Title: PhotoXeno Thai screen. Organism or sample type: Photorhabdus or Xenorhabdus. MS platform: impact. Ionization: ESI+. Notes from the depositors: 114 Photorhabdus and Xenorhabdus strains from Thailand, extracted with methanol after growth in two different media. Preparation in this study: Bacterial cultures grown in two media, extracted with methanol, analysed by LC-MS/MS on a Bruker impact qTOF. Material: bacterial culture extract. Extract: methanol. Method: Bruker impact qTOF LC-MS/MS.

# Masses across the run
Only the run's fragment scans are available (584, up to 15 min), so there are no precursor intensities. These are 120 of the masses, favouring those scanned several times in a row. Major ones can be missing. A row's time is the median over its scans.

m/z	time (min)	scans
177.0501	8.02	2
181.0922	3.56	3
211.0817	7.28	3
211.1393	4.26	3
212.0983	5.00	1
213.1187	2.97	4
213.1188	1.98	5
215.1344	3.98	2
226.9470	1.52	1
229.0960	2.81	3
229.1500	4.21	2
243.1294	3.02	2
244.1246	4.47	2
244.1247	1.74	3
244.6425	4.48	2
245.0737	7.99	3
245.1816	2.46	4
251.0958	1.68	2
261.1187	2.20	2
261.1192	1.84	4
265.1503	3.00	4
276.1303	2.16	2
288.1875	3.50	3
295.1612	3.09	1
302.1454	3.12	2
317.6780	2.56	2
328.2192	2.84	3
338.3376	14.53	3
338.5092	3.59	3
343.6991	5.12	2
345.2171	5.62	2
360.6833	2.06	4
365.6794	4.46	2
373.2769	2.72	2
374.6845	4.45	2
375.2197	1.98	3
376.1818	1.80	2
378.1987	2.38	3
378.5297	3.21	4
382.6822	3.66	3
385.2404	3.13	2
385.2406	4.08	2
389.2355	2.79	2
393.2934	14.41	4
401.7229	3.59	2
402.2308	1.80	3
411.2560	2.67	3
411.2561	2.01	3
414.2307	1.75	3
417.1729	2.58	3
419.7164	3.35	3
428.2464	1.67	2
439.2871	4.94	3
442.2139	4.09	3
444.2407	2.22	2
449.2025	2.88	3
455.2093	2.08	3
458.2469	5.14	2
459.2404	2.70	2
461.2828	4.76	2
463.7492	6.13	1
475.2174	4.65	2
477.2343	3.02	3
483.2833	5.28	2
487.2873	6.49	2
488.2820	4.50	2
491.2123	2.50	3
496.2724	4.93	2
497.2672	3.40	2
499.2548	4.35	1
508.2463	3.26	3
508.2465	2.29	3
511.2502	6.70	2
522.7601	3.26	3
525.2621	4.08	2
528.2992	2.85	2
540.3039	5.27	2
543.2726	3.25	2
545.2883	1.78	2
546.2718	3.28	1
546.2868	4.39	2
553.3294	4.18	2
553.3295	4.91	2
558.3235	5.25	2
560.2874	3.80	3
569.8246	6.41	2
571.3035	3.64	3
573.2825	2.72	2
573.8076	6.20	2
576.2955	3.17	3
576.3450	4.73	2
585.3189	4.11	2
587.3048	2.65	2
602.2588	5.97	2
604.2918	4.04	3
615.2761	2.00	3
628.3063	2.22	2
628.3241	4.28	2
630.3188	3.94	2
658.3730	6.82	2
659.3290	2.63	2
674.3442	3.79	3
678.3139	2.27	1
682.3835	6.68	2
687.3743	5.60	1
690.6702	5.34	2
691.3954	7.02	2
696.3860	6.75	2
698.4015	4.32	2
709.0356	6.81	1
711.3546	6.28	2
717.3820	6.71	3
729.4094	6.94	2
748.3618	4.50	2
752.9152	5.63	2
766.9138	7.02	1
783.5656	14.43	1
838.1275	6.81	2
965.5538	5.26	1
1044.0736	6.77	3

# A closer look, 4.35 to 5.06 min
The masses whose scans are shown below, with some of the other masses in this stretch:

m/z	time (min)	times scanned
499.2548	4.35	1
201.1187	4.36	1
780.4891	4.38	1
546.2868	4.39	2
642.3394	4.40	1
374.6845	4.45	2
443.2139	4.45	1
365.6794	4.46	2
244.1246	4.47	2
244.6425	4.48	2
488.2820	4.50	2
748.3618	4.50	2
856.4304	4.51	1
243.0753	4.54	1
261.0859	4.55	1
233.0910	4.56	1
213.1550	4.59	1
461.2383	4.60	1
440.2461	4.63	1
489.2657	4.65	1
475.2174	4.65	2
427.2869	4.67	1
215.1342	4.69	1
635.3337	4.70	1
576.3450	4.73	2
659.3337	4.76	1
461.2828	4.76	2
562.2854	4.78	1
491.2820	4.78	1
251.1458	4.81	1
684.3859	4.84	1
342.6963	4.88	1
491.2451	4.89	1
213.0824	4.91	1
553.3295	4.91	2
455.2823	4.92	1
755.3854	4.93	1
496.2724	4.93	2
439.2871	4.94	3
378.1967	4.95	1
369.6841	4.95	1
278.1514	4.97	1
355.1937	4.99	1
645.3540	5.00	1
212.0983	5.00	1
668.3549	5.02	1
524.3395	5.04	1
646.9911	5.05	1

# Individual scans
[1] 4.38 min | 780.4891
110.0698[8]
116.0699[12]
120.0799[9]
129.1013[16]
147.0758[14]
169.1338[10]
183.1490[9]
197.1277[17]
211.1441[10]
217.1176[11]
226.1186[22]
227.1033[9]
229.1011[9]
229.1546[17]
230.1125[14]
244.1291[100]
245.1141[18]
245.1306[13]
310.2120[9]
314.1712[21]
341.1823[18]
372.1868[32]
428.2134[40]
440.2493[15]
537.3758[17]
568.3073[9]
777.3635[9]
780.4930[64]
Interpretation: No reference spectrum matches. No formula scored well. By mass alone: 116.0699 C5H10NO2+.

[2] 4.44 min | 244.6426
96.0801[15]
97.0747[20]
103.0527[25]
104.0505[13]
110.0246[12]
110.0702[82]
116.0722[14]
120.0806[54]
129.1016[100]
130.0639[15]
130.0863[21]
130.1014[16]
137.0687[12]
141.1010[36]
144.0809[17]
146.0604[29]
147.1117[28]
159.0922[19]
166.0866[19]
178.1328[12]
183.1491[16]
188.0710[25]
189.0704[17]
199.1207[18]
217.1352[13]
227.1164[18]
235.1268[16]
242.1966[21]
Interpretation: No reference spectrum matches. No formula scored well.

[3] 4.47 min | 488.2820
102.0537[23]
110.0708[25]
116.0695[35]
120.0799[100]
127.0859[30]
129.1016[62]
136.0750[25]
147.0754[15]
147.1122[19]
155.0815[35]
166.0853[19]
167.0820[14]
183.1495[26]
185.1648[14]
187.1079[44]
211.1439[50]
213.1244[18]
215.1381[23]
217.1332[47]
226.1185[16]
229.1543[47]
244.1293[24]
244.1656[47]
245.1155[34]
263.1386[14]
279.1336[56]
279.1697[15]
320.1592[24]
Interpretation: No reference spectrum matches. No formula scored well. By mass alone: 116.0695 C5H10NO2+, 102.0537 C4H8NO2+.

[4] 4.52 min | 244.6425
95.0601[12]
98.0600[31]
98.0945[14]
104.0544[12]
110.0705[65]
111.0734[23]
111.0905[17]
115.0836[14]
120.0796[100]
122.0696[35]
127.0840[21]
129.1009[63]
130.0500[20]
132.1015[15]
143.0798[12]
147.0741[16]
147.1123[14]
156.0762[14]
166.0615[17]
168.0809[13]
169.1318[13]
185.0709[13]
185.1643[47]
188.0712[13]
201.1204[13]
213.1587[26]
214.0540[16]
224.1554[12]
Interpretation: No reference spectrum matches. No formula scored well.

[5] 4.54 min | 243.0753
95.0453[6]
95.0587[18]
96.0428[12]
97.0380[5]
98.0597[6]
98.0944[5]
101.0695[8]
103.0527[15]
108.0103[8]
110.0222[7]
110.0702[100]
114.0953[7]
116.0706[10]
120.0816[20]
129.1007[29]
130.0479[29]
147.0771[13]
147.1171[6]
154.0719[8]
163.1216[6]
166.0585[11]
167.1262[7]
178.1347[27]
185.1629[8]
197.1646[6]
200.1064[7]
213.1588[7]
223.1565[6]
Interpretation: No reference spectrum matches. No formula scored well. By mass alone: 116.0706 C5H10NO2+, 101.0695 C4H9N2O+, 98.0944 C6H12N+.

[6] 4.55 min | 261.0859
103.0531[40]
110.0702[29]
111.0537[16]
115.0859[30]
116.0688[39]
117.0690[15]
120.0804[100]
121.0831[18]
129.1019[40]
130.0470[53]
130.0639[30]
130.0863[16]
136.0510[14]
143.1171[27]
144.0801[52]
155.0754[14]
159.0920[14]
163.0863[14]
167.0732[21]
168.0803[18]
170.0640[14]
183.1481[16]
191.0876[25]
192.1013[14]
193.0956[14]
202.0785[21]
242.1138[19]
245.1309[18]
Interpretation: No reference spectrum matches. No formula scored well. By mass alone: 116.0688 C5H10NO2+, 115.0859 C5H11N2O+.

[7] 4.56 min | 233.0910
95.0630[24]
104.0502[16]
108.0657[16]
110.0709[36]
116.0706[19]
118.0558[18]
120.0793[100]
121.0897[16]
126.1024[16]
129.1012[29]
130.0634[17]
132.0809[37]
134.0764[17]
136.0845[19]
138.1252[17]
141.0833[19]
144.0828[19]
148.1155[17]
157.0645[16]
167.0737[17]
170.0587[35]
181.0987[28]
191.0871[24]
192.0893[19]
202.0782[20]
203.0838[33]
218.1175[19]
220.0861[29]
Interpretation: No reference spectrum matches. Formula candidates: C12H13N2O3+, score 0.42. Neutral losses: C5H7NO3 to 104.0502. By mass alone: 116.0706 C5H10NO2+.

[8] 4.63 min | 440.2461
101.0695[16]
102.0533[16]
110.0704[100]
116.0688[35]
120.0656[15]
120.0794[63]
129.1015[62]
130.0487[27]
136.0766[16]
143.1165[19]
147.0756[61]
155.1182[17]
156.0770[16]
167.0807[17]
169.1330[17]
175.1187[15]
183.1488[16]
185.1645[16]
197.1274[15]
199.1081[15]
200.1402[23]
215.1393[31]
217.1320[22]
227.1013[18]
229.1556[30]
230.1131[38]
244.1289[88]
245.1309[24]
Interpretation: Likely formula C20H33N5O6 ([M+H]+, ion C20H34N5O6+).
Ranked candidates for C20H33N5O6 [M+H]+: CC(C)C(NC(=O)C1CCCN1)C(=O)N1CCCC1C(=O)NC(CCC(N)=O)C(=O)O (in silico), p=0.21 | none of these, p=0.79
Annotated peaks: 101.0695 C4H9N2O+ | 102.0533 C4H8NO2+ | 110.0704 C5H8N3+ | 116.0688 C5H10NO2+ | 130.0487 C5H8NO3+ | 136.0766 C8H10NO+ | 143.1165 C7H15N2O+ | 147.0756 C5H11N2O3+ | 155.1182 C8H15N2O+ | 167.0807 C8H11N2O2+ | 169.1330 C9H17N2O+ | 175.1187 C6H15N4O2+ | 185.1645 C10H21N2O+ | 197.1274 C10H17N2O2+ | 199.1081 C9H15N2O3+ | 217.1320 C13H17N2O+ | 227.1013 C10H15N2O4+ | 230.1131 C9H16N3O4+

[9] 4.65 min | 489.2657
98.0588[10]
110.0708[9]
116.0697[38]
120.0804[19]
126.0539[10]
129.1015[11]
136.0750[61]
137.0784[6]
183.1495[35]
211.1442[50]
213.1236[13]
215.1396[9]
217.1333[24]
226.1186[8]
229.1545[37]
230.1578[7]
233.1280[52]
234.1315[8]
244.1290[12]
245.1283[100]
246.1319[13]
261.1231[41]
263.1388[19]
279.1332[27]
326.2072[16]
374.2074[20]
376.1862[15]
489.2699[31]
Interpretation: [M+H]+ of C25H36N4O6; a weak lead is CC(C)CC(N)C(=O)N1CCCC1C(=O)NC(Cc1ccc(O)cc1)C(=O)N1CCCC1C(=O)O or something close to it.
Ranked candidates for C25H36N4O6 [M+H]+: CC(C)CC(N)C(=O)N1CCCC1C(=O)NC(Cc1ccc(O)cc1)C(=O)N1CCCC1C(=O)O, p=0.18 | CCC(C)C(N)C(=O)N1CCCC1C(=O)NC(Cc1ccc(O)cc1)C(=O)N1CCCC1C(=O)O (in silico), p=0.04 | none of these, p=0.78
Annotated peaks: 98.0588 C5H8NO+ | 110.0708 C5H8N3+ | 116.0697 C5H10NO2+ | 126.0539 C6H8NO2+ | 136.0750 C8H10NO+ | 211.1442 C11H19N2O2+ | 213.1236 C10H17N2O3+ | 217.1333 C13H17N2O+ | 233.1280 C13H17N2O2+ | 374.2074 C20H28N3O4+ loss of C5H9NO2 | 489.2699 C25H37N4O6+ (precursor)

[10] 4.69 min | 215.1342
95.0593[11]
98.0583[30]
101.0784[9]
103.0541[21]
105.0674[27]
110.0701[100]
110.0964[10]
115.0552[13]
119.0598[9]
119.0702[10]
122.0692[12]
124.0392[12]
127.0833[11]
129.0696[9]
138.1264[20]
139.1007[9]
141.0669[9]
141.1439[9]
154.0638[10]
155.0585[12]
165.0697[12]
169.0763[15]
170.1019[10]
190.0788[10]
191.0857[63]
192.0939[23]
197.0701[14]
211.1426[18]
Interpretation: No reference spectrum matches. No formula scored well. By mass alone: 110.0964 C7H12N+.

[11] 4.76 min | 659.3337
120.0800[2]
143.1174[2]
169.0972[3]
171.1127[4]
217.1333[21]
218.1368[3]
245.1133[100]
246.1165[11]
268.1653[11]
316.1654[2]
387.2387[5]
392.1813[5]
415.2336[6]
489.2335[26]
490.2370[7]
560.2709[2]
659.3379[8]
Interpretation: Likely CC(NC(=O)C(N)C(C)C)C(=O)N1CCCC1C(=O)NC(Cc1ccccc1)C(=O)N1CCCC1C(=O)NC(CCC(=O)O)C(=O)O or a close isomer (C32H46N6O9, [M+H]+).
Annotated peaks: 171.1127 C8H15N2O2+ | 217.1333 C13H17N2O+ | 659.3379 C32H47N6O9+ (precursor)

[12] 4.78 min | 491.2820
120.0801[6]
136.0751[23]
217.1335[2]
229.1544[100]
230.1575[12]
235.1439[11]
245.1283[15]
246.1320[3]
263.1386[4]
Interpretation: [M+H]+ of C25H38N4O6; a weak lead is tyrosyl-l-valyl-l-prolyl-l-leucine, CC(C)CC(NC(=O)C1CCCN1C(=O)C(NC(=O)C(N)Cc1ccc(O)cc1)C(C)C)C(=O)O or something close to it.
Ranked candidates for C25H38N4O6 [M+H]+: tyrosyl-l-valyl-l-prolyl-l-leucine, CC(C)CC(NC(=O)C1CCCN1C(=O)C(NC(=O)C(N)Cc1ccc(O)cc1)C(C)C)C(=O)O, p=0.42 | CCC(C)C(NC(=O)C1CCCN1C(=O)C(NC(=O)C(N)Cc1ccc(O)cc1)C(C)C)C(=O)O (in silico), p=0.09 | none of these, p=0.49
Annotated peaks: 136.0751 C8H10NO+ | 235.1439 C13H19N2O2+

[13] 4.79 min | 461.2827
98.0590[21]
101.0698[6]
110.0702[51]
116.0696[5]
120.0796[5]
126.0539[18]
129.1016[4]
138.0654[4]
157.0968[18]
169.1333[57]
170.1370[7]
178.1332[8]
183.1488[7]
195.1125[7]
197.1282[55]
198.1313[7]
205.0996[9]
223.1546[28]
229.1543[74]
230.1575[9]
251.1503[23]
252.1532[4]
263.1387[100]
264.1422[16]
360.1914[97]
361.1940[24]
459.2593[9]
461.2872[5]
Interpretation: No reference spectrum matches. No formula scored well. By mass alone: 116.0696 C5H10NO2+, 101.0698 C4H9N2O+.

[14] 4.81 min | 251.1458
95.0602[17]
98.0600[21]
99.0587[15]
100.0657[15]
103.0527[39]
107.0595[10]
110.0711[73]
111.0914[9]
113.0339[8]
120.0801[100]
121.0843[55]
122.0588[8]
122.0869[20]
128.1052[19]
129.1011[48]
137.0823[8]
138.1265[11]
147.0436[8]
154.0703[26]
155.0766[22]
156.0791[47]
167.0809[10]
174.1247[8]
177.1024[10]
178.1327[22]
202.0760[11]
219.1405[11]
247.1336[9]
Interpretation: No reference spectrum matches. No formula scored well. By mass alone: 121.0843 C5H13O3+.

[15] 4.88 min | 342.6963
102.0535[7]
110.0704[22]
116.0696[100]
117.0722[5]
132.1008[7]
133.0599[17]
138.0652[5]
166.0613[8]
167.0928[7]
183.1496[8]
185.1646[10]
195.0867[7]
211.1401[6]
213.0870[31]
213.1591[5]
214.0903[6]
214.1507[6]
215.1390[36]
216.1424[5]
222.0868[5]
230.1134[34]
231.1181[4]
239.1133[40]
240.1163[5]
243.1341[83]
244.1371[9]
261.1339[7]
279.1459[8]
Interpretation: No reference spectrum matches. No formula scored well. By mass alone: 116.0696 C5H10NO2+, 102.0535 C4H8NO2+.

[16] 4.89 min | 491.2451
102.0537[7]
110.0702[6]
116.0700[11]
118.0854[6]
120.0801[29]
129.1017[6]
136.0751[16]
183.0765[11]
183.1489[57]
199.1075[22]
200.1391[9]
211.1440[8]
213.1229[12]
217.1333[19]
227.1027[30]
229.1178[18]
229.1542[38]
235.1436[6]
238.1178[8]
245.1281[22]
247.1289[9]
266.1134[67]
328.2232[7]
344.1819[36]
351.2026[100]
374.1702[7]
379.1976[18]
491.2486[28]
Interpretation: Likely formula C24H34N4O7 ([M+H]+, ion C24H35N4O7+). A better scan would help confirm this.
Annotated peaks: 102.0537 C4H8NO2+ | 110.0702 C5H8N3+ | 116.0700 C5H10NO2+ | 118.0854 C5H12NO2+ | 136.0751 C8H10NO+ | 183.0765 C8H11N2O3+ | 199.1075 C9H15N2O3+ | 200.1391 C9H18N3O2+ | 211.1440 C11H19N2O2+ | 213.1229 C10H17N2O3+ | 217.1333 C13H17N2O+ | 229.1178 C10H17N2O4+ | 235.1436 C13H19N2O2+ | 238.1178 C11H16N3O3+ | 374.1702 C19H24N3O5+ loss of C5H11NO2 | 491.2486 C24H35N4O7+ (precursor)

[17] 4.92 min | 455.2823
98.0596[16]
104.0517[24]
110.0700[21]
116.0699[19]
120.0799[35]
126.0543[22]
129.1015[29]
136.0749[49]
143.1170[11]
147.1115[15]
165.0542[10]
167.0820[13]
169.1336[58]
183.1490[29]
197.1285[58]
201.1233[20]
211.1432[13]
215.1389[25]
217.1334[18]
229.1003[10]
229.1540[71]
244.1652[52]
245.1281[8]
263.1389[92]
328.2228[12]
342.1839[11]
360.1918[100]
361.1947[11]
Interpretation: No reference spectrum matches. No formula scored well. By mass alone: 116.0699 C5H10NO2+.

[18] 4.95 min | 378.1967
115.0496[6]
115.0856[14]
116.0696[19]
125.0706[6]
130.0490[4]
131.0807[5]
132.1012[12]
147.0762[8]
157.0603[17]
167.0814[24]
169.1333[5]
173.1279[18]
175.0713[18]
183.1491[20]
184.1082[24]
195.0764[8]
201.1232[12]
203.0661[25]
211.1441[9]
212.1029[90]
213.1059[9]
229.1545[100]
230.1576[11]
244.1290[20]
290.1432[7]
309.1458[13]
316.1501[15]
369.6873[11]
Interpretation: Tentative composition C19H28N3O5+. A better scan would help confirm this.
Annotated peaks: 115.0496 C4H7N2O2+ | 115.0856 C5H11N2O+ | 116.0696 C5H10NO2+ | 125.0706 C6H9N2O+ | 130.0490 C5H8NO3+ | 131.0807 C5H11N2O2+ | 132.1012 C6H14NO2+ | 147.0762 C5H11N2O3+ | 157.0603 C6H9N2O3+ | 167.0814 C8H11N2O2+ | 169.1333 C9H17N2O+ | 173.1279 C8H17N2O2+ | 175.0713 C6H11N2O4+ | 195.0764 C9H11N2O3+ loss of C10H17NO2 | 201.1232 C9H17N2O3+ loss of C10H11NO2 | 203.0661 C7H11N2O5+ loss of C12H17N | 211.1441 C11H19N2O2+ loss of C8H9NO3 | 212.1029 C9H14N3O3+ loss of C10H14O2 | 316.1501 C18H22NO4+ loss of CH6N2O

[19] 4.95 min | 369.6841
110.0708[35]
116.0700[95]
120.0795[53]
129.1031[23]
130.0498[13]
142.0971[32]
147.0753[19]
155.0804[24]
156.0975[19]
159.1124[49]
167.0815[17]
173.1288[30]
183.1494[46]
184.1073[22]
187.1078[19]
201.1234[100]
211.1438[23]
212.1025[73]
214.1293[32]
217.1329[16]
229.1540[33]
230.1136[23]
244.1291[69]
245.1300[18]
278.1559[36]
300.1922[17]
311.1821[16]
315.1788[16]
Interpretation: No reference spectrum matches. No formula scored well. By mass alone: 116.0700 C5H10NO2+.

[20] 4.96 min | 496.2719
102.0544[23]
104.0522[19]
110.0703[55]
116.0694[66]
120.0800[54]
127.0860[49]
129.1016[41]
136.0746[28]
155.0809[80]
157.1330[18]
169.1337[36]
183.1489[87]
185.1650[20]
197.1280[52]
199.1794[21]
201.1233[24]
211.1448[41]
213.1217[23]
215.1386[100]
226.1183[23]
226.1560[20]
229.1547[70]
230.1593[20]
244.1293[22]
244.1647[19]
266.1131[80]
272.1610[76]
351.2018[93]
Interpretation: Likely formula C23H37N5O7 ([M+H]+, ion C23H38N5O7+). Likely class: Polypeptides. A better scan would help confirm this.
Ranked candidates for C23H37N5O7 [M+H]+: CCC(C)C(NC(=O)C1CCCN1C(=O)CNC(=O)C1CCC(=O)N1)C(=O)NC(C(=O)O)C(C)C (in silico), p=0.13 | CC(C)CC(NC(=O)C1CCCN1C(=O)CNC(=O)C1CCC(=O)N1)C(=O)NC(C(=O)O)C(C)C (in silico), p=0.03 | none of these, p=0.84
Annotated peaks: 102.0544 C4H8NO2+ | 110.0703 C5H8N3+ | 116.0694 C5H10NO2+ | 127.0860 C6H11N2O+ | 136.0746 C8H10NO+ | 155.0809 C7H11N2O2+ | 157.1330 C8H17N2O+ | 169.1337 C9H17N2O+ | 185.1650 C10H21N2O+ | 197.1280 C10H17N2O2+ | 199.1794 C11H23N2O+ | 201.1233 C9H17N2O3+ | 213.1217 C10H17N2O3+ | 226.1183 C10H16N3O3+ | 244.1647 C11H22N3O3+

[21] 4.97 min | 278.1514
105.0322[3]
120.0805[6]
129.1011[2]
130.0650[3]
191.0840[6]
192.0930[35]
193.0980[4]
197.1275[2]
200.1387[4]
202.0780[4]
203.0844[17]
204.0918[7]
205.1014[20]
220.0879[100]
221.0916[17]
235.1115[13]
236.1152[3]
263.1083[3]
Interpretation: Likely calcium adduct ion: CaC15H26O2+.

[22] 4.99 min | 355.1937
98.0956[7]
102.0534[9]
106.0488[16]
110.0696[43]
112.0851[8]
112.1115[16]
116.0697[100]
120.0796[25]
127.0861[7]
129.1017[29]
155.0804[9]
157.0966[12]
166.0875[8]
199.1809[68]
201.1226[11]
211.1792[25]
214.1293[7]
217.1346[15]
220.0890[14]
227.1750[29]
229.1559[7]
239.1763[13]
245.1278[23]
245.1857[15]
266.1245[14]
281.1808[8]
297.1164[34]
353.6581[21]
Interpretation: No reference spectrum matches. No formula scored well. By mass alone: 116.0697 C5H10NO2+, 112.1115 C7H14N+, 106.0488 C3H8NO3+, 102.0534 C4H8NO2+, 98.0956 C6H12N+.

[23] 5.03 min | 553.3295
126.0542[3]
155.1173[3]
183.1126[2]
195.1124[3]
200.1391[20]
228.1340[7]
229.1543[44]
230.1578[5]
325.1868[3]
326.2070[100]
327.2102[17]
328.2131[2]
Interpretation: [M+H]+ of C26H44N6O7; a weak lead is CCC(C)C(NC(=O)C(N)CC(N)=O)C(=O)N1CCCC1C(=O)N1CCCC1C(=O)NC(CC(C)C)C(=O)O or something close to it.
Annotated peaks: 200.1391 C9H18N3O2+ | 228.1340 C10H18N3O3+

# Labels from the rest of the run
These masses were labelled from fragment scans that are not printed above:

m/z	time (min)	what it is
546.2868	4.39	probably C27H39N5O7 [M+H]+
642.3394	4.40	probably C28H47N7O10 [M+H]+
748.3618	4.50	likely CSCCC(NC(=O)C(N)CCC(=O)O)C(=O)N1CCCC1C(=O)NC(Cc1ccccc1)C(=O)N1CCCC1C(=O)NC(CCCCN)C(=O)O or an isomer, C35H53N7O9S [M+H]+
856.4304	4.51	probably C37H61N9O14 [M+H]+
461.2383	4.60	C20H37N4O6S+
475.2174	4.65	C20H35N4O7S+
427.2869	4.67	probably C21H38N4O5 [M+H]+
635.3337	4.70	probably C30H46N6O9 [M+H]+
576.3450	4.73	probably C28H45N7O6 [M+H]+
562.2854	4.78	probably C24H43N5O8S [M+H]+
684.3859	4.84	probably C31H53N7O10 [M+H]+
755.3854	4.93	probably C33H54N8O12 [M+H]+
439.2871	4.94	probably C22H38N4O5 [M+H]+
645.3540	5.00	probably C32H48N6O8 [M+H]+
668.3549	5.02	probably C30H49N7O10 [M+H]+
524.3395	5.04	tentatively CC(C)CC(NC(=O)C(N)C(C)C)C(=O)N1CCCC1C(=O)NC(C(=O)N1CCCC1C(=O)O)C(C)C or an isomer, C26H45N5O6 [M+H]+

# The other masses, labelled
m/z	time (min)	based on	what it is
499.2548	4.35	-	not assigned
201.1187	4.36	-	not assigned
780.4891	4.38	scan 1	not assigned
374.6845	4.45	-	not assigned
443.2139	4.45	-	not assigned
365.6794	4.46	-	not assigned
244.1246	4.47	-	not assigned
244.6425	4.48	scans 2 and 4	not assigned
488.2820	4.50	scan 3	not assigned
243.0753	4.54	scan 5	not assigned
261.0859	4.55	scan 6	not assigned
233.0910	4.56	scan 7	not assigned
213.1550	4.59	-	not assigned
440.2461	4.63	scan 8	probably C20H33N5O6 [M+H]+
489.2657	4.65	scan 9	tentatively CC(C)CC(N)C(=O)N1CCCC1C(=O)NC(Cc1ccc(O)cc1)C(=O)N1CCCC1C(=O)O or an isomer, C25H36N4O6 [M+H]+
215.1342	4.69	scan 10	not assigned
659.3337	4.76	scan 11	likely CC(NC(=O)C(N)C(C)C)C(=O)N1CCCC1C(=O)NC(Cc1ccccc1)C(=O)N1CCCC1C(=O)NC(CCC(=O)O)C(=O)O or an isomer, C32H46N6O9 [M+H]+
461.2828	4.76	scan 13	not assigned
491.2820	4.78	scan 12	tentatively tyrosyl-l-valyl-l-prolyl-l-leucine or an isomer, C25H38N4O6 [M+H]+
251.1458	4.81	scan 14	not assigned
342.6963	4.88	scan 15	not assigned
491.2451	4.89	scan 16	probably C24H34N4O7 [M+H]+
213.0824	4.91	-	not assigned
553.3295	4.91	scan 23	tentatively CCC(C)C(NC(=O)C(N)CC(N)=O)C(=O)N1CCCC1C(=O)N1CCCC1C(=O)NC(CC(C)C)C(=O)O or an isomer, C26H44N6O7 [M+H]+
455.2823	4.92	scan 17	not assigned
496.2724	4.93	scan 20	probably C23H37N5O7 [M+H]+
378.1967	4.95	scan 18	tentatively C19H28N3O5+
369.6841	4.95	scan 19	not assigned
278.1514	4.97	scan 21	probably a calcium adduct ion
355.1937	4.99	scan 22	not assigned
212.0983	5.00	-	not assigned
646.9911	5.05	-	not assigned